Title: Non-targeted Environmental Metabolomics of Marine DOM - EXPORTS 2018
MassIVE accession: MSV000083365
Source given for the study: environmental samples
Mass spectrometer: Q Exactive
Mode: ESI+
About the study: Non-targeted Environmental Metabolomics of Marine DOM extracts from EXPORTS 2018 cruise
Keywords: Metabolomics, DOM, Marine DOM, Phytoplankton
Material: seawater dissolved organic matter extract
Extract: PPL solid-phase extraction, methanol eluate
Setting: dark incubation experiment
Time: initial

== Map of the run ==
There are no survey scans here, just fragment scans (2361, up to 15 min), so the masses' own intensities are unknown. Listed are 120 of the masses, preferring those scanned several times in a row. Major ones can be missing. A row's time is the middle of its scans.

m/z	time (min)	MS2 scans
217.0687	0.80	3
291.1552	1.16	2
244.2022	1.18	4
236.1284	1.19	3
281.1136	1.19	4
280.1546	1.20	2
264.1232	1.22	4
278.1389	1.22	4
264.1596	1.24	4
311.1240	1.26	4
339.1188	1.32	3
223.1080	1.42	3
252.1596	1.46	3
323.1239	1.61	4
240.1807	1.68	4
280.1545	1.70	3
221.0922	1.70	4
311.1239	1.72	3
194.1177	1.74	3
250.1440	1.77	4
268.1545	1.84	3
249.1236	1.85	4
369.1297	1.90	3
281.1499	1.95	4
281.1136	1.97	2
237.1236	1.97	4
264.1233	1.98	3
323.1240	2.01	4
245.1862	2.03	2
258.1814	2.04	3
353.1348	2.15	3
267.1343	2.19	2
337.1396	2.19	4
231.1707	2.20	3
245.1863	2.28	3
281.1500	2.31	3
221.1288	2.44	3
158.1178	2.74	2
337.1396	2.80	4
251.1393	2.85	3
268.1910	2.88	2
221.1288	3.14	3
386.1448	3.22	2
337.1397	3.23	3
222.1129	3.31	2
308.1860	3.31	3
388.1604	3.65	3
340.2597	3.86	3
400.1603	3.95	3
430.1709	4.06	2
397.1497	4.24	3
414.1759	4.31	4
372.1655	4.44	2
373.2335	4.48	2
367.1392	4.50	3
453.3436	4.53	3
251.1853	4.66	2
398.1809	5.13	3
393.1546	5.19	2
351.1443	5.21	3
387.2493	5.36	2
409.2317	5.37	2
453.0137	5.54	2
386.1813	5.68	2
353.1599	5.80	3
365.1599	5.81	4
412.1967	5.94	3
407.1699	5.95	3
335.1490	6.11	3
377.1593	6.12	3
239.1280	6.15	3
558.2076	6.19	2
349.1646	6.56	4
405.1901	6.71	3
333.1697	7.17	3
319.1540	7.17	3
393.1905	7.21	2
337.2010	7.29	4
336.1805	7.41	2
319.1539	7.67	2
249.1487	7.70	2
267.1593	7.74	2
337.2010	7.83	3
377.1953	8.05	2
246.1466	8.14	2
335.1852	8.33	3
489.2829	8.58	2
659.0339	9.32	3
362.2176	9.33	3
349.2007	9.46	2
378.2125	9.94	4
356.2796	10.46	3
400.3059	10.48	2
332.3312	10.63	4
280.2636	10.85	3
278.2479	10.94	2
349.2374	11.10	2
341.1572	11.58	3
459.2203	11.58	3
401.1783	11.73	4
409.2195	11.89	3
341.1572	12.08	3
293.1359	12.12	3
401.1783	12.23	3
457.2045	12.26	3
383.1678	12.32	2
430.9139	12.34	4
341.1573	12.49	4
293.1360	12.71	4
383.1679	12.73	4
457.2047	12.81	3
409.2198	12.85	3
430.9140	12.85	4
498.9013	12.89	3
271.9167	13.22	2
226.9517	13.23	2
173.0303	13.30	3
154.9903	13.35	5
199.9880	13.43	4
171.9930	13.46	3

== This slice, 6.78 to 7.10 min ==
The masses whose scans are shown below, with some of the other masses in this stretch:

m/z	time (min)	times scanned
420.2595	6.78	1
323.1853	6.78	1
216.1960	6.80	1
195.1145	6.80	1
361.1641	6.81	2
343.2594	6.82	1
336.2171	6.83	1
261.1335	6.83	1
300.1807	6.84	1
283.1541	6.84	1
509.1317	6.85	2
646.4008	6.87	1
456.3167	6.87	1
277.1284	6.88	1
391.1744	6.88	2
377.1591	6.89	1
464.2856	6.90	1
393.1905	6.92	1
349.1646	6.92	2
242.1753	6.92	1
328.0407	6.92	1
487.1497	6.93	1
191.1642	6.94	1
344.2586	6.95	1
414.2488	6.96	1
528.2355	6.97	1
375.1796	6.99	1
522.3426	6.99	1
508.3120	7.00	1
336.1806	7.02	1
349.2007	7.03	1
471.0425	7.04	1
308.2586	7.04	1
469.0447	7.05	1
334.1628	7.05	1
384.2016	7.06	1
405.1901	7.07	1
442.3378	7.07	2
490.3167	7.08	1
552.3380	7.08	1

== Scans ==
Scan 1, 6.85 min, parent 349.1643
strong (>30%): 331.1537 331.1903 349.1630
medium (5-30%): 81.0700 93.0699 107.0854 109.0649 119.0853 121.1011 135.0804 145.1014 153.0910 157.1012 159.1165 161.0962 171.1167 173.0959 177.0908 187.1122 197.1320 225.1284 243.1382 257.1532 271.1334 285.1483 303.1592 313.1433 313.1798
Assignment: C19H25O6+; most likely C19H24O6 as [M+H]+. No structure assigned. Estimated probability 0.86.
Assigned peaks: 349.1630: C19H25O6+ (precursor) | 331.1537: C19H23O5+ | 313.1433: C19H21O4+ | 303.1592: C18H23O4+ | 285.1483: C18H21O3+ | 271.1334: C17H19O3+ | 257.1532: C17H21O2+ | 243.1382: C16H19O2+ | 225.1284: C16H17O+ | 197.1320: C15H17+ | 187.1122: C13H15O+ | 177.0908: C11H13O2+ | 173.0959: C12H13O+ | 171.1167: C13H15+ | 161.0962: C11H13O+ | 159.1165: C12H15+ | 157.1012: C12H13+ | 153.0910: C9H13O2+ | 145.1014: C11H13+ | 135.0804: C9H11O+ | 121.1011: C9H13+ | 119.0853: C9H11+ | 109.0649: C7H9O+ | 107.0854: C8H11+ | 93.0699: C7H9+ | 81.0700: C6H9+

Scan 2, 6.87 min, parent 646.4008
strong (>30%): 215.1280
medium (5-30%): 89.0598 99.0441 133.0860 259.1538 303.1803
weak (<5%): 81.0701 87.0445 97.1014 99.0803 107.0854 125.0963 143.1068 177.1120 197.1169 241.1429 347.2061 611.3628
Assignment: C29H60NO14+; most likely C29H56O14 as [M+NH4]+. No structure assigned. Estimated probability 0.98.
Assigned peaks: 347.2061: C17H31O7+ | 303.1803: C15H27O6+ | 259.1538: C13H23O5+ | 215.1280: C11H19O4+ | 133.0860: C6H13O3+ | 125.0963: C8H13O+ | 99.0441: C5H7O2+ | 97.1014: C7H13+ | 89.0598: C4H9O2+
Chance of each structure for C29H56O14 [M+NH4]+: O=C(O)CCCCCCCC(=O)OCCOCCOCCOCCOCCOCCOCCOCCOCCOCCO (in silico) 0.16 | other 0.84

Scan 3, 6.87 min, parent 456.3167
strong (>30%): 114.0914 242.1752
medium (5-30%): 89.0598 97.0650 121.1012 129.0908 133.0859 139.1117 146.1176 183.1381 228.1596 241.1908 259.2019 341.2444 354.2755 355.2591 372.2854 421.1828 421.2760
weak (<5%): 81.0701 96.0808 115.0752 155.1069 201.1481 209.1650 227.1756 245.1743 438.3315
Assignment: Composition C21H46NO9+; not identified further. Estimated probability 0.96. Class: Organooxygen compounds. A better scan would help confirm this.
Assigned peaks: 242.1752: C13H24NO3+ | 228.1596: C12H22NO3+ | 183.1381: C11H19O2+ | 155.1069: C9H15O2+ | 139.1117: C9H15O+ | 133.0859: C6H13O3+ | 129.0908: C7H13O2+ | 121.1012: C9H13+ | 97.0650: C6H9O+ | 89.0598: C4H9O2+

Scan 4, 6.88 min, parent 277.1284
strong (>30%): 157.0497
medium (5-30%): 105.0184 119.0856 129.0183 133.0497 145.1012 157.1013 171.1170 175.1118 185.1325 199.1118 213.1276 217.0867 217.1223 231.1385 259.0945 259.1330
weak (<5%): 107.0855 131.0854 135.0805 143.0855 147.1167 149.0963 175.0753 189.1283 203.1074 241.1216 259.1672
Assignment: [M+H]+ of C12H20O7; best candidate, uncertain: Triethyl citrate, CCOC(=O)CC(O)(CC(=O)OCC)C(=O)OCC. Estimated probability 0.61.
Assigned peaks: 175.0753: C11H11O2+ | 157.0497: C7H9O4+ | 149.0963: C10H13O+ | 147.1167: C11H15+ | 145.1012: C11H13+ | 143.0855: C11H11+ | 135.0805: C9H11O+ | 133.0497: C5H9O4+ | 131.0854: C10H11+ | 129.0183: C5H5O4+ | 119.0856: C9H11+ | 107.0855: C8H11+ | 105.0184: C3H5O4+
Chance of each structure for C12H20O7 [M+H]+: Triethyl citrate, CCOC(=O)CC(O)(CC(=O)OCC)C(=O)OCC 0.61 | other 0.39

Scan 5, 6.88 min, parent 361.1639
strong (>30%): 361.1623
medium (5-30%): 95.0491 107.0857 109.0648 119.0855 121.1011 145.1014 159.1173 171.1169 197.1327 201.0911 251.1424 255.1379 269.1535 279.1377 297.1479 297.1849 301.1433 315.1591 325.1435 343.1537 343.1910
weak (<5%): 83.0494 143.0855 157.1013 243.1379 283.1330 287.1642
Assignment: Neutral losses: H2O to 343.1537, 2 H2O to 325.1435, CH2O2 to 315.1591, CH2O2 + H2O to 297.1479. Formula candidates: C20H25O6+ 0.87. The first would be C20H24O6 as [M+H]+. Assuming C20H25O6+: assigned ions: 343.1537 C20H23O5+, 325.1435 C20H21O4+, 315.1591 C19H23O4+, 301.1433 C18H21O4+, 297.1479 C19H21O3+, 287.1642 C18H23O3+, 283.1330 C18H19O3+, 279.1377 C19H19O2+, 269.1535 C18H21O2+, 255.1379 C17H19O2+, 251.1424 C18H19O+, 243.1379 C16H19O2+, 201.0911 C13H13O2+, 197.1327 C15H17+, 171.1169 C13H15+, 159.1173 C12H15+, 157.1013 C12H13+, 145.1014 C11H13+, 143.0855 C11H11+, 121.1011 C9H13+, 119.0855 C9H11+, 109.0648 C7H9O+, 107.0857 C8H11+, 95.0491 C6H7O+, 83.0494 C5H7O+. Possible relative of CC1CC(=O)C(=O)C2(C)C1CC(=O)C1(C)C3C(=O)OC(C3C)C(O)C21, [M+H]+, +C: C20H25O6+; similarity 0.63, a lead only.

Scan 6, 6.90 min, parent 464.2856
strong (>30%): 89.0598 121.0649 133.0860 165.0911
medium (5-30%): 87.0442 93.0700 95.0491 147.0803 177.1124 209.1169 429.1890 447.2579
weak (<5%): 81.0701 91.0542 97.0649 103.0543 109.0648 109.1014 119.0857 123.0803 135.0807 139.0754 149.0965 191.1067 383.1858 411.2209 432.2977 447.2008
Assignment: [M+NH4]+ of C22H38O9; best candidate, uncertain: OCCOCCOCCOCCOCCOCCOCCOCCOc1ccccc1. Estimated probability 0.67. Class: Phenol ethers.
Assigned peaks: 447.2579: C22H39O9+ | 209.1169: C12H17O3+ | 177.1124: C8H17O4+ | 165.0911: C10H13O2+ | 147.0803: C10H11O+ | 135.0807: C9H11O+ | 133.0860: C6H13O3+ | 121.0649: C8H9O+ | 95.0491: C6H7O+ | 93.0700: C7H9+ | 91.0542: C7H7+ | 89.0598: C4H9O2+ | 87.0442: C4H7O2+
Chance of each structure for C22H38O9 [M+NH4]+: OCCOCCOCCOCCOCCOCCOCCOCCOc1ccccc1 0.67 | other 0.33

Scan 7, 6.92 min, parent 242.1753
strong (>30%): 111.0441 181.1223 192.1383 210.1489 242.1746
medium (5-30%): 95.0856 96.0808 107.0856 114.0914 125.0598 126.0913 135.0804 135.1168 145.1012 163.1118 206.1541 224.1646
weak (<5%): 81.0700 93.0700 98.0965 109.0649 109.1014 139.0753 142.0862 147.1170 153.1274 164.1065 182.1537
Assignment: Composition C13H24NO3+; not identified further. A better scan would help confirm this. Estimated probability 0.98.
Assigned peaks: 242.1746: C13H24NO3+ (precursor) | 224.1646: C13H22NO2+ | 210.1489: C12H20NO2+ | 206.1541: C13H20NO+ | 192.1383: C12H18NO+ | 182.1537: C11H20NO+ | 181.1223: C11H17O2+ | 163.1118: C11H15O+ | 153.1274: C10H17O+ | 145.1012: C11H13+ | 135.1168: C10H15+ | 126.0913: C7H12NO+ | 125.0598: C7H9O2+ | 114.0914: C6H12NO+ | 111.0441: C6H7O2+ | 107.0856: C8H11+ | 96.0808: C6H10N+ | 95.0856: C7H11+

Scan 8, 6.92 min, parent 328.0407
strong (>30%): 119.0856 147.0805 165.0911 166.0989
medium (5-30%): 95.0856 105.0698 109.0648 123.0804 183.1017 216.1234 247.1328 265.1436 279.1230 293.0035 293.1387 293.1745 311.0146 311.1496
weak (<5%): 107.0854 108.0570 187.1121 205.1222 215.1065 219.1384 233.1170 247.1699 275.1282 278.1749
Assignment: Neutral losses: H2O + NH3 to 293.0035. Fragments with one fitting formula: 119.0856 C9H11+, 109.0648 C7H9O+, 105.0698 C8H9+, 95.0856 C7H11+. Formula candidates: C14H15ClNO4S+ 0.45.

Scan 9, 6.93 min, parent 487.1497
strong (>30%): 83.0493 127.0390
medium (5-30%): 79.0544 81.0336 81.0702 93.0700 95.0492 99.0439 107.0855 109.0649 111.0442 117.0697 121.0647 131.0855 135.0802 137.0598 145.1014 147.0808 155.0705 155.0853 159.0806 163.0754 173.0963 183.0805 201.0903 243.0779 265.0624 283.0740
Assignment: Fragments with one fitting formula: 155.0853 C12H11+, 155.0705 C8H11O3+, 145.1014 C11H13+, 137.0598 C8H9O2+, 135.0802 C9H11O+, 131.0855 C10H11+, 127.0390 C6H7O3+, 121.0647 C8H9O+, 117.0697 C9H9+, 111.0442 C6H7O2+, 109.0649 C7H9O+, 107.0855 C8H11+, 99.0439 C5H7O2+, 95.0492 C6H7O+, 93.0700 C7H9+, 83.0493 C5H7O+, 81.0702 C6H9+, 81.0336 C5H5O+, 79.0544 C6H7+.

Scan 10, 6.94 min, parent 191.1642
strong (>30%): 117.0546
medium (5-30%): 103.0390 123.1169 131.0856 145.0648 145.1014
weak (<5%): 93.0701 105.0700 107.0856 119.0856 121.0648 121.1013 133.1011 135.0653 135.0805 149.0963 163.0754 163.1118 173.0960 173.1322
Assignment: Ion formula probably C10H23O3+. A better scan would help confirm this. Some main peaks are unassigned, so the spectrum may be mixed.

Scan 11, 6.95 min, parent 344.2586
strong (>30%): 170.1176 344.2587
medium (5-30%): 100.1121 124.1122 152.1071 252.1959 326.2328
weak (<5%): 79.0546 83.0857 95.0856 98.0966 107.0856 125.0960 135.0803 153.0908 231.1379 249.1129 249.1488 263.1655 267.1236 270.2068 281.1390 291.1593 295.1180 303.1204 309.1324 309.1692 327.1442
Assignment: C22H34NO2+; most likely C22H33NO2 as [M+H]+. No structure assigned. Estimated probability 0.85.
Assigned peaks: 344.2587: C22H34NO2+ (precursor) | 252.1959: C15H26NO2+ | 170.1176: C9H16NO2+ | 153.0908: C9H13O2+ | 152.1071: C9H14NO+ | 124.1122: C8H14N+ | 107.0856: C8H11+ | 100.1121: C6H14N+ | 83.0857: C6H11+

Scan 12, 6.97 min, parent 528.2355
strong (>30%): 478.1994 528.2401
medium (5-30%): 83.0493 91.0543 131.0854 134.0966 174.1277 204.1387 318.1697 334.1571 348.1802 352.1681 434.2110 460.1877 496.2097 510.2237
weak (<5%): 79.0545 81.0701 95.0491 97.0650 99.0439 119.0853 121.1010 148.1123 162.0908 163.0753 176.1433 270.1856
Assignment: Ion formula probably C28H30N7O4+. Estimated probability 0.56.
Assigned peaks: 528.2401: C28H30N7O4+ (precursor) | 510.2237: C28H28N7O3+ | 496.2097: C27H26N7O3+ | 478.1994: C27H24N7O2+ | 460.1877: C27H22N7O+ | 334.1571: C22H22O3+• | 318.1697: C18H24NO4+ | 204.1387: C13H18NO+ | 176.1433: C12H18N+ | 174.1277: C12H16N+ | 162.0908: C10H12NO+ | 148.1123: C10H14N+ | 134.0966: C9H12N+ | 131.0854: C10H11+ | 121.1010: C9H13+ | 99.0439: C5H7O2+ | 97.0650: C6H9O+ | 95.0491: C6H7O+ | 91.0543: C7H7+ | 83.0493: C5H7O+ | 79.0545: C6H7+

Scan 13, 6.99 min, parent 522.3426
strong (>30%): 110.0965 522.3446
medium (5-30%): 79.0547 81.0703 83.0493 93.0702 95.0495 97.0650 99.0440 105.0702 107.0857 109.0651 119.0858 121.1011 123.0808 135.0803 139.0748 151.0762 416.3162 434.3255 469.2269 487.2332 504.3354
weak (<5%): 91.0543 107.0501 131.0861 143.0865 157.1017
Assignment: C29H48NO7+; most likely C29H47NO7 as [M+H]+. No structure assigned. Estimated probability 0.76.
Assigned peaks: 522.3446: C29H48NO7+ (precursor) | 434.3255: C26H44NO4+ | 416.3162: C26H42NO3+ | 157.1017: C12H13+ | 151.0762: C9H11O2+ | 143.0865: C11H11+ | 139.0748: C8H11O2+ | 135.0803: C9H11O+ | 131.0861: C10H11+ | 121.1011: C9H13+ | 119.0858: C9H11+ | 110.0965: C7H12N+ | 109.0651: C7H9O+ | 107.0857: C8H11+ | 107.0501: C7H7O+ | 105.0702: C8H9+ | 99.0440: C5H7O2+ | 97.0650: C6H9O+ | 95.0495: C6H7O+ | 93.0702: C7H9+ | 91.0543: C7H7+ | 83.0493: C5H7O+ | 81.0703: C6H9+ | 79.0547: C6H7+

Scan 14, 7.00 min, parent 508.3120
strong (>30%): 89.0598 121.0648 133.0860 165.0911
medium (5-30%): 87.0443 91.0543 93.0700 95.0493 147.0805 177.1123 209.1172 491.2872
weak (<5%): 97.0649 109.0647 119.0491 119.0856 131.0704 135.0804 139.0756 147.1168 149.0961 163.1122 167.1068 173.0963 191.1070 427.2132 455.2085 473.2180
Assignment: Likely OCCOCCOCCOCCOCCOCCOCCOCCOCCOc1ccccc1 (C24H42O10, [M+NH4]+). Estimated probability 0.76.
Assigned peaks: 209.1172: C12H17O3+ from *CCOCCOCCOc1ccccc1 | 177.1123: C8H17O4+ from *CCOCCOCCOCCO | 165.0911: C10H13O2+ from *CCOCCOc1ccccc1 | 149.0961: C10H13O+ | 147.0805: C10H11O+ | 133.0860: C6H13O3+ from *CCOCCOCCO | 121.0648: C8H9O+ from *CCOc1ccccc1 | 95.0493: C6H7O+ from *Oc1ccccc1 | 93.0700: C7H9+ | 91.0543: C7H7+ | 89.0598: C4H9O2+ from *CCOCCO | 87.0443: C4H7O2+
Chance of each structure for C24H42O10 [M+NH4]+: OCCOCCOCCOCCOCCOCCOCCOCCOCCOc1ccccc1 0.76 | other 0.24

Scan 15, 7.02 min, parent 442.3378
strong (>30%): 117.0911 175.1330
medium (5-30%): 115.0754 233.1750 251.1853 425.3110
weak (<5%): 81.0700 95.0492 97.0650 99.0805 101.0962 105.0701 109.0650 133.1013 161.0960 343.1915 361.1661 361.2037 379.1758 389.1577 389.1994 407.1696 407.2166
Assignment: Likely PPG (7), CC(O)COC(C)COC(C)COC(C)COC(C)COC(C)COC(C)CO (C21H44O8, [M+NH4]+). Estimated probability 0.73. Class: Organooxygen compounds.
Assigned peaks: 425.3110: C21H45O8+ | 251.1853: C12H27O5+ | 233.1750: C12H25O4+ | 175.1330: C9H19O3+ | 117.0911: C6H13O2+ | 115.0754: C6H11O2+ | 99.0805: C6H11O+
Chance of each structure for C21H44O8 [M+NH4]+: PPG (7), CC(O)COC(C)COC(C)COC(C)COC(C)COC(C)COC(C)CO 0.73 | CC(O)COCC(C)OCC(C)OCC(C)OCC(C)OCC(C)OCC(C)O 0.04 | other 0.23

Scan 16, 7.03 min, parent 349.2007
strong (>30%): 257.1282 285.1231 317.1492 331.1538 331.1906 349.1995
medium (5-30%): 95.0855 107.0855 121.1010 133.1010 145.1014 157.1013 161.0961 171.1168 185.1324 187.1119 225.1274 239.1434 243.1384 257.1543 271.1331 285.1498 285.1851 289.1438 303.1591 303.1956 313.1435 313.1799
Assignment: C20H29O5+; most likely C20H28O5 as [M+H]+. No structure assigned. Estimated probability 0.85.
Assigned peaks: 349.1995: C20H29O5+ (precursor) | 331.1906: C20H27O4+ | 313.1799: C20H25O3+ | 303.1956: C19H27O3+ | 303.1591: C18H23O4+ | 289.1438: C17H21O4+ | 285.1851: C19H25O2+ | 271.1331: C17H19O3+ | 257.1543: C17H21O2+ | 243.1384: C16H19O2+ | 239.1434: C17H19O+ | 187.1119: C13H15O+ | 185.1324: C14H17+ | 171.1168: C13H15+ | 161.0961: C11H13O+ | 157.1013: C12H13+ | 145.1014: C11H13+ | 133.1010: C10H13+ | 121.1010: C9H13+ | 107.0855: C8H11+ | 95.0855: C7H11+

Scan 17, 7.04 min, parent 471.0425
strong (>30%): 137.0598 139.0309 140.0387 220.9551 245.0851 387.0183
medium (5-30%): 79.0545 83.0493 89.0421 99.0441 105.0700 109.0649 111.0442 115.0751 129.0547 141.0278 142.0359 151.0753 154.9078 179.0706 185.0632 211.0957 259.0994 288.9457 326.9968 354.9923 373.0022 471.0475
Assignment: Fragments with one fitting formula: 137.0598 C8H9O2+, 129.0547 C6H9O3+, 115.0751 C6H11O2+, 111.0442 C6H7O2+, 109.0649 C7H9O+, 105.0700 C8H9+, 99.0441 C5H7O2+, 83.0493 C5H7O+, 79.0545 C6H7+.

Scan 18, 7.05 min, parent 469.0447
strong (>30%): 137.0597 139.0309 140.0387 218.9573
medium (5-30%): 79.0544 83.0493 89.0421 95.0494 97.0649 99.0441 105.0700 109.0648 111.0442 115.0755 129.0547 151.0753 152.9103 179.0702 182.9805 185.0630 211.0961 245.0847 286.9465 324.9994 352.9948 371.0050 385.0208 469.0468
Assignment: Fragments with one fitting formula: 151.0753 C9H11O2+, 137.0597 C8H9O2+, 129.0547 C6H9O3+, 115.0755 C6H11O2+, 111.0442 C6H7O2+, 109.0648 C7H9O+, 105.0700 C8H9+, 99.0441 C5H7O2+, 97.0649 C6H9O+, 95.0494 C6H7O+, 83.0493 C5H7O+, 79.0544 C6H7+.

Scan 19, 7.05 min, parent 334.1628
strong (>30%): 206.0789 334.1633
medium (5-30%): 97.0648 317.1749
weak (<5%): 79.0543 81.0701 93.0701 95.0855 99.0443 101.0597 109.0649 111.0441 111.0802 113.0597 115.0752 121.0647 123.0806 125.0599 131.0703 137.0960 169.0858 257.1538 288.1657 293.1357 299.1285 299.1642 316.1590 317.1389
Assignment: Composition C16H25NNaO5+; not identified further. Another ion of the same compound would help confirm this. Estimated probability 0.94.
Assigned peaks: 334.1633: C16H25NNaO5+ (precursor) | 206.0789: C9H13NNaO3+ | 131.0703: C6H11O3+ | 115.0752: C6H11O2+ | 113.0597: C6H9O2+ | 109.0649: C7H9O+ | 101.0597: C5H9O2+ | 97.0648: C6H9O+ | 95.0855: C7H11+

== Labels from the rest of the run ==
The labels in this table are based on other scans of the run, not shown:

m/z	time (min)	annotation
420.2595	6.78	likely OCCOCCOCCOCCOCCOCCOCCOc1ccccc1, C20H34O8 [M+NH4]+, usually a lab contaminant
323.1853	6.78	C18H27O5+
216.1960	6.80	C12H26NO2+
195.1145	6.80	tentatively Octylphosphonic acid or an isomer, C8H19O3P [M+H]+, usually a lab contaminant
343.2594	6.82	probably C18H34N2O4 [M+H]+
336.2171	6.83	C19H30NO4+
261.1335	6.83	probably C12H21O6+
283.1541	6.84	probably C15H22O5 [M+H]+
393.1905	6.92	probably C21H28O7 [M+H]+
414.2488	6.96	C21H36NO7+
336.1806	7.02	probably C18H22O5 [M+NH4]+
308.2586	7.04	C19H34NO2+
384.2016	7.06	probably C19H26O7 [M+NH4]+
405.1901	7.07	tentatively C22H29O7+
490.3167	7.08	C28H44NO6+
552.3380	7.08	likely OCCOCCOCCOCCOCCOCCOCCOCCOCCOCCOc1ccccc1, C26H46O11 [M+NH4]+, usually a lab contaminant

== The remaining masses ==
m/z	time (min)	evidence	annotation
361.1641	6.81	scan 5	unknown
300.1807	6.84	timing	probably [M+NH4]+ of the molecule that gives 283.1541 (C15H22O5)
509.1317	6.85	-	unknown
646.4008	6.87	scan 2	probably C29H56O14 [M+NH4]+
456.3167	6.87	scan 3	probably C21H46NO9+
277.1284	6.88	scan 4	tentatively Triethyl citrate, C12H20O7 [M+H]+, usually a lab contaminant
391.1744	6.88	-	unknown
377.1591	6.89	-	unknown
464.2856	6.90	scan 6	tentatively OCCOCCOCCOCCOCCOCCOCCOCCOc1ccccc1, C22H38O9 [M+NH4]+, usually a lab contaminant
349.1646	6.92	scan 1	probably C19H24O6 [M+H]+
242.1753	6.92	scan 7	probably C13H24NO3+
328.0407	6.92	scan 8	unknown
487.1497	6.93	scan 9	unknown
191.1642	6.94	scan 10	tentatively C10H23O3+ (the spectrum may be mixed)
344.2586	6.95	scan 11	probably C22H33NO2 [M+H]+
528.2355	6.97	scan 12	tentatively C28H30N7O4+
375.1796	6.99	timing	probably [M+H-H2O]+ of the molecule that gives 393.1905 (C21H28O7)
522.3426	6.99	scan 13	probably C29H47NO7 [M+H]+
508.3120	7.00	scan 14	likely OCCOCCOCCOCCOCCOCCOCCOCCOCCOc1ccccc1, C24H42O10 [M+NH4]+, usually a lab contaminant
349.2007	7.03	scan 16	probably C20H28O5 [M+H]+
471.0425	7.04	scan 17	unknown
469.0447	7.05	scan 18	unknown
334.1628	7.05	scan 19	probably C16H25NNaO5+
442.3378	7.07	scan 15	likely PPG (7), C21H44O8 [M+NH4]+, usually a lab contaminant

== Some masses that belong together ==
- At 6.84 min, 2 masses probably come from one molecule, C15H22O5: 283.1541 [M+H]+ and 300.1807 [M+NH4]+.
- At 6.92 min, 2 masses probably come from one molecule, C21H28O7: 393.1905 [M+H]+ and 375.1796 [M+H-H2O]+.